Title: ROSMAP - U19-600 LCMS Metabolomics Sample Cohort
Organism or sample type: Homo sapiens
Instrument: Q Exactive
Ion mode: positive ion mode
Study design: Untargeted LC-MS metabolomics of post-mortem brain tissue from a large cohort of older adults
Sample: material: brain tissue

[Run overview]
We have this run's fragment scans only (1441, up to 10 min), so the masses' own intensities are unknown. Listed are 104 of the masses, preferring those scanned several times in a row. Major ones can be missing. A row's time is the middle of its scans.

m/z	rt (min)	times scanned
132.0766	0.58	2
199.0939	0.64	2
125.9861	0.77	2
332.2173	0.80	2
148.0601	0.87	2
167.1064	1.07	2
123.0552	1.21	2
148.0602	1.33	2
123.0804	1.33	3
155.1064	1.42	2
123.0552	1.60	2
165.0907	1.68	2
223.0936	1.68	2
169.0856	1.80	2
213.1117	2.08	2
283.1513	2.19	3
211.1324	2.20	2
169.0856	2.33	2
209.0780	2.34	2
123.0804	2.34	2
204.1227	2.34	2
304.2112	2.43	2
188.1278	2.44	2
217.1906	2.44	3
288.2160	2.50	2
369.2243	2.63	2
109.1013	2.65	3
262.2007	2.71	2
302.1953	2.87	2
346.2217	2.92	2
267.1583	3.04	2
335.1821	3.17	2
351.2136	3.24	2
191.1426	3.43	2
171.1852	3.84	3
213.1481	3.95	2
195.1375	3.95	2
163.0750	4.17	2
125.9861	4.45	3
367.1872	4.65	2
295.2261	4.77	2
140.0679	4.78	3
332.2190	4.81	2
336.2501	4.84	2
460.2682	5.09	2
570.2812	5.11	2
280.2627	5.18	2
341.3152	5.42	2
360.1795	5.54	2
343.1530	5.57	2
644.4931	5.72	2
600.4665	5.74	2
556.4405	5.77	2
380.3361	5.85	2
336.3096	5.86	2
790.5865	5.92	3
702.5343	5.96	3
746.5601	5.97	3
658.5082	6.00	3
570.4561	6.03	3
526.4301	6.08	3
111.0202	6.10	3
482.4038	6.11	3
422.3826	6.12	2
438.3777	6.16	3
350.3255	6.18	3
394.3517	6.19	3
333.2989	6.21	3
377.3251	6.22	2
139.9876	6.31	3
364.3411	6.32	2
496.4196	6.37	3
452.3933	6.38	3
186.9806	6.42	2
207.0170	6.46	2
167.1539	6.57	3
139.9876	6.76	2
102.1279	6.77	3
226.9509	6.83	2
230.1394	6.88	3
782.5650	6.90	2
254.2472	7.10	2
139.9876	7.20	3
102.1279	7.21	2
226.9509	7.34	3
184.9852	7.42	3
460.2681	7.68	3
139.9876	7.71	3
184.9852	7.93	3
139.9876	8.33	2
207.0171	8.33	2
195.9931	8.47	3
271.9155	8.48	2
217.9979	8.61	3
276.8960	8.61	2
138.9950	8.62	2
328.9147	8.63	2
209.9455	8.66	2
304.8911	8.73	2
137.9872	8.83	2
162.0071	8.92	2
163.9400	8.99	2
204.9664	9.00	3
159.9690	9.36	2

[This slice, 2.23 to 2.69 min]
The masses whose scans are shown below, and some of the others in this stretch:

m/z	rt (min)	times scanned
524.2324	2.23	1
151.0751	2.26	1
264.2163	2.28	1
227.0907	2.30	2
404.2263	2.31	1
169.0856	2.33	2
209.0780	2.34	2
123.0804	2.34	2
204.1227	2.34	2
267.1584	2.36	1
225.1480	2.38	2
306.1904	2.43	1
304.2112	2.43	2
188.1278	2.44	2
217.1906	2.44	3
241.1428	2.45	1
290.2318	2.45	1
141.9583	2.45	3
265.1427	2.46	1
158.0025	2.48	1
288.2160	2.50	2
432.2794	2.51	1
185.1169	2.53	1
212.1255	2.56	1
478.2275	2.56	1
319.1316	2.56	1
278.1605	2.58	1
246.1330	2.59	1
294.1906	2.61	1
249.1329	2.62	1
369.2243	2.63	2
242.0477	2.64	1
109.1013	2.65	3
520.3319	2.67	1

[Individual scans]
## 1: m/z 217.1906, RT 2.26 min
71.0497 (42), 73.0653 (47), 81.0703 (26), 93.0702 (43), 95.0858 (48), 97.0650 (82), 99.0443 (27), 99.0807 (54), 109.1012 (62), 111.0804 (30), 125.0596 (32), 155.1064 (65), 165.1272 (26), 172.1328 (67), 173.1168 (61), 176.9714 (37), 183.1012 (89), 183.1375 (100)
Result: Best ion formula, uncertain: C11H25N2O2+. Another ion of the same compound would help confirm this. Estimated probability 0.80.
Peak formulas, by exact mass: 71.0497 C4H7O+; 73.0653 C4H9O+; 81.0703 C6H9+; 93.0702 C7H9+; 95.0858 C7H11+; 97.0650 C6H9O+; 99.0443 C5H7O2+; 99.0807 C6H11O+; 109.1012 C8H13+; 111.0804 C7H11O+; 172.1328 C9H18NO2+

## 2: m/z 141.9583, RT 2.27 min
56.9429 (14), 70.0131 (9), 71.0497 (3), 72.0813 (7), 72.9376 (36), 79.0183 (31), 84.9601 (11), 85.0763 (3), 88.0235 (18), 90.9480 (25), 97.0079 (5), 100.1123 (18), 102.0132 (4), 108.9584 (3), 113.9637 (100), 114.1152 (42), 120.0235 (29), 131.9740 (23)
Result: Reads as iron adduct ion (FeC3H4NO2+). Estimated probability 0.97.

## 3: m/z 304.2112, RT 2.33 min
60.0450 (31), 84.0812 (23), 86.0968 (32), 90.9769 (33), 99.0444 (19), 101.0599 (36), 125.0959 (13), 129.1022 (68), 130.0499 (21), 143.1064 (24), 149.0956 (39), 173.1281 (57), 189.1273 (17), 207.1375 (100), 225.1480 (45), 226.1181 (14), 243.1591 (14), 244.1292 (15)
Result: Best ion formula, uncertain: C15H30NO5+. A better scan would help confirm this. Estimated probability 0.80.
Peak formulas, by exact mass: 99.0444 C5H7O2+; 101.0599 C5H9O2+; 125.0959 C8H13O+; 143.1064 C8H15O2+; 149.0956 C10H13O+; 189.1273 C13H17O+; 207.1375 C13H19O2+; 225.1480 C13H21O3+; 243.1591 C13H23O4+

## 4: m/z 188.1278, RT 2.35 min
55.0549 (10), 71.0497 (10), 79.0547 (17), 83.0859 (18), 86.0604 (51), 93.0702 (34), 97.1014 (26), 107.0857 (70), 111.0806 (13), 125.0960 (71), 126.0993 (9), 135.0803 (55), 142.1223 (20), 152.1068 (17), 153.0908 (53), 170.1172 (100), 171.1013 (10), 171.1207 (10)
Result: [M+H]+ of C9H17NO3; best candidate, uncertain: 9-amino-9-oxononanoic acid, NC(=O)CCCCCCCC(=O)O. Estimated probability 0.50. Likely class: Fatty Acyls.
Peak formulas, by exact mass: 55.0549 C4H7+; 71.0497 C4H7O+; 79.0547 C6H7+; 83.0859 C6H11+; 86.0604 C4H8NO+; 93.0702 C7H9+; 97.1014 C7H13+; 107.0857 C8H11+; 111.0806 C7H11O+; 125.0960 C8H13O+; 135.0803 C9H11O+; 142.1223 C8H16NO+; 152.1068 C9H14NO+; 153.0908 C9H13O2+; 170.1172 C9H16NO2+; 171.1013 C9H15O3+
Structure candidates for C9H17NO3 [M+H]+, most likely first: 9-amino-9-oxononanoic acid, NC(=O)CCCCCCCC(=O)O (0.50); 8-amino-7-oxononanoic acid, CC(N)C(=O)CCCCCC(=O)O (0.07); 8-amino-2-methyl-8-oxooctanoic acid, CC(CCCCCC(N)=O)C(=O)O (0.05); none of these (0.38)

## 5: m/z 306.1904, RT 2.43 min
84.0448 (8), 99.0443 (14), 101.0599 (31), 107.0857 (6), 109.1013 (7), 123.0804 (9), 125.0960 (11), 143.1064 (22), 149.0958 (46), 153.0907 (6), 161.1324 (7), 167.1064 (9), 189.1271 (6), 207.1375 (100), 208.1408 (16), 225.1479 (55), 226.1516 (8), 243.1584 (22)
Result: Ion C14H28NO6+, likely [M+NH4]+ of C14H24O6; structure open. Estimated probability 0.88.
Peak formulas, by exact mass: 99.0443 C5H7O2+; 101.0599 C5H9O2+; 107.0857 C8H11+; 109.1013 C8H13+; 123.0804 C8H11O+; 125.0960 C8H13O+; 143.1064 C8H15O2+; 149.0958 C10H13O+; 153.0907 C9H13O2+; 161.1324 C12H17+; 167.1064 C10H15O2+; 189.1271 C13H17O+; 207.1375 C13H19O2+; 225.1479 C13H21O3+; 243.1584 C13H23O4+

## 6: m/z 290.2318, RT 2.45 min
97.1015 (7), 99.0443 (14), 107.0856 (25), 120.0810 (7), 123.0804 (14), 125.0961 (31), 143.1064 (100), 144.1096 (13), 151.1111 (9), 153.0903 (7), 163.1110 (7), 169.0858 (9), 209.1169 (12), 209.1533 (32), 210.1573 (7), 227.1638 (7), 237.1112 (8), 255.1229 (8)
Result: Ion C15H32NO4+, likely [M+NH4]+ of C15H28O4; structure open. Estimated probability 0.82.
Peak formulas, by exact mass: 97.1015 C7H13+; 99.0443 C5H7O2+; 107.0856 C8H11+; 123.0804 C8H11O+; 125.0961 C8H13O+; 143.1064 C8H15O2+; 151.1111 C10H15O+; 153.0903 C9H13O2+; 209.1533 C13H21O2+; 227.1638 C13H23O3+
Structure candidates for C15H28O4 [M+NH4]+, most likely first: 5-hydroxyepicyclonerodiol oxide, CC1C(C2(C)CCC(C(C)(C)O)O2)C(O)CC1(C)O (0.07); Neroplofurol, C=CC(C)(O)CCC(O)C1(C)CCC(C(C)(C)O)O1 (0.03); none of these (0.90)

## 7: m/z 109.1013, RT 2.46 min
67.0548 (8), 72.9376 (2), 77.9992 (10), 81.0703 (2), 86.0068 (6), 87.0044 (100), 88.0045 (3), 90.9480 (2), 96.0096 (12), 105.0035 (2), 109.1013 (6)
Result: The ion is C8H13+. A better scan would help confirm this. Much of the strong signal is not assigned to this ion.

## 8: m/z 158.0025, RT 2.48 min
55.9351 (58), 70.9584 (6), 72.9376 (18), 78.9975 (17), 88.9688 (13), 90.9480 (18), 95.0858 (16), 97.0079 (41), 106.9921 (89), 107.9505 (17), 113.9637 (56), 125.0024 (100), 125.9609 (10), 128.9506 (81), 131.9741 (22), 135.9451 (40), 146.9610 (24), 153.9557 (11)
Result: Reads as iron adduct ion (FeC5H10O2+). A better scan would help confirm this. Estimated probability 0.95.

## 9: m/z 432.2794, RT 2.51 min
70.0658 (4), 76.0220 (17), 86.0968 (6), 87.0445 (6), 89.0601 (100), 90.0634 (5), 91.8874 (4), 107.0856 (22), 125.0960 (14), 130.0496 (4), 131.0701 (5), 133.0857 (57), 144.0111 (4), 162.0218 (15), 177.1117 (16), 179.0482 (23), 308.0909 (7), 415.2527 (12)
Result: [M+NH4]+ of C18H38O10; best candidate, uncertain: Nonaethylene glycol, OCCOCCOCCOCCOCCOCCOCCOCCOCCO. Estimated probability 0.67. Likely class: Organooxygen compounds.
Peak formulas, by exact mass: 87.0445 C4H7O2+; 89.0601 C4H9O2+; 107.0856 C8H11+; 125.0960 C8H13O+; 131.0701 C6H11O3+; 133.0857 C6H13O3+; 177.1117 C8H17O4+; 415.2527 C18H39O10+
Structure candidates for C18H38O10 [M+NH4]+, most likely first: Nonaethylene glycol, OCCOCCOCCOCCOCCOCCOCCOCCOCCO (0.67); none of these (0.33)

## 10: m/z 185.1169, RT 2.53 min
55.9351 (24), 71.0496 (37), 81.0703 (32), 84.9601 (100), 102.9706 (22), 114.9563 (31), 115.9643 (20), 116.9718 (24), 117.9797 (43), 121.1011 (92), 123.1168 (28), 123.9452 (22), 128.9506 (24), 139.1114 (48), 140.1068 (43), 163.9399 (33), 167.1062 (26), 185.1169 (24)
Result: Best ion formula, uncertain: C10H17O3+. A better scan would help confirm this. Much of the strong signal is not assigned to this ion.

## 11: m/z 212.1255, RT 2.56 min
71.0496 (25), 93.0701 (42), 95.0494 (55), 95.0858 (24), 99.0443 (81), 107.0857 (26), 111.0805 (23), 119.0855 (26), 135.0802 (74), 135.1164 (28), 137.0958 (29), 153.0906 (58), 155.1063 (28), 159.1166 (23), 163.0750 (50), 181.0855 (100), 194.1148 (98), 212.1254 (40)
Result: Mass differences fit H2O to 194.1148. No confident formula. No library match.

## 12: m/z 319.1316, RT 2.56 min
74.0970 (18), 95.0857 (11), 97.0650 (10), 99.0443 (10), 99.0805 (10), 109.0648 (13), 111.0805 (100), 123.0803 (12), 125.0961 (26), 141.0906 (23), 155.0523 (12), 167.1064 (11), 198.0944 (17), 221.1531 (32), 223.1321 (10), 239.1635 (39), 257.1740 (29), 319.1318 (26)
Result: Low-mass fragments fit 141.0906 C8H13O2+, 125.0961 C8H13O+, 123.0803 C8H11O+, 111.0805 C7H11O+, 109.0648 C7H9O+, 99.0805 C6H11O+, 99.0443 C5H7O2+, 97.0650 C6H9O+, 95.0857 C7H11+. No confident formula. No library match.

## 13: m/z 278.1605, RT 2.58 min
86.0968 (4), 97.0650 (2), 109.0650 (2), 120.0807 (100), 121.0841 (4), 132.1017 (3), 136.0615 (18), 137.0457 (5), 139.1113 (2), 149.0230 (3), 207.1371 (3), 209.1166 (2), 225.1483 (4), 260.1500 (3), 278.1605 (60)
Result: Tentative formulas, best first: C13H20N5O2+, score 0.88. If right, neutral C13H19N5O2, [M+H]+. Assuming C13H20N5O2+: peaks explained: 137.0457 C5H5N4O+, 136.0615 C5H6N5+, 120.0807 C8H10N+. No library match.

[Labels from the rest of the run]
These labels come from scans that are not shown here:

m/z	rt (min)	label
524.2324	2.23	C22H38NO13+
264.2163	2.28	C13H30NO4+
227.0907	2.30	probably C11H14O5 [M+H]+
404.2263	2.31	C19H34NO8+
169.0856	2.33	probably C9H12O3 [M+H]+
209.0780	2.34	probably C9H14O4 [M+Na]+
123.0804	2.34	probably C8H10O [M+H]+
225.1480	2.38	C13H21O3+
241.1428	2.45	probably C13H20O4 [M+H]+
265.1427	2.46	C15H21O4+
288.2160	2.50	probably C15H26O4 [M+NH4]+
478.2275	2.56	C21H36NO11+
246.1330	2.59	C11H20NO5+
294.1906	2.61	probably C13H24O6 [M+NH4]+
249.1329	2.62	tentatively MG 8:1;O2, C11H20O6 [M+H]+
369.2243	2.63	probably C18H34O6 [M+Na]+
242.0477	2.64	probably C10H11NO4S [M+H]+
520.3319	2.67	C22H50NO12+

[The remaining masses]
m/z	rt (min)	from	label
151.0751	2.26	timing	probably [M+H-H2O]+ of the molecule that gives 169.0856 (C9H12O3)
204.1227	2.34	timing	probably [M+NH4]+ of the molecule that gives 209.0780 (C9H14O4)
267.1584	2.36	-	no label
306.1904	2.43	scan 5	probably C14H24O6 [M+NH4]+
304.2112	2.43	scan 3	tentatively C15H30NO5+
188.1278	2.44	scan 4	tentatively 9-amino-9-oxononanoic acid, C9H17NO3 [M+H]+
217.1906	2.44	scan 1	tentatively C11H25N2O2+
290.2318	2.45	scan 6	probably C15H28O4 [M+NH4]+
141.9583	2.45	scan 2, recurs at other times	probably an iron adduct ion (perhaps background, or a peak's tail)
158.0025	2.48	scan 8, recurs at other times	probably an iron adduct ion (perhaps background, or a peak's tail)
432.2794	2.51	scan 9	tentatively Nonaethylene glycol, C18H38O10 [M+NH4]+, usually a lab contaminant
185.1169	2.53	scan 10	tentatively C10H17O3+ (the spectrum may be mixed)
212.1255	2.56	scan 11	no label
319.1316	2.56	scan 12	no label
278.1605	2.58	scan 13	no label
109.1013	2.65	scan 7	probably C8H13+ (the spectrum may be mixed)

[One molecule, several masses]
- At 2.33 min, 2 masses probably come from one molecule, C9H12O3: 169.0856 [M+H]+ and 151.0751 [M+H-H2O]+.
- At 2.34 min, 2 masses probably come from one molecule, C9H14O4: 209.0780 [M+Na]+ and 204.1227 [M+NH4]+.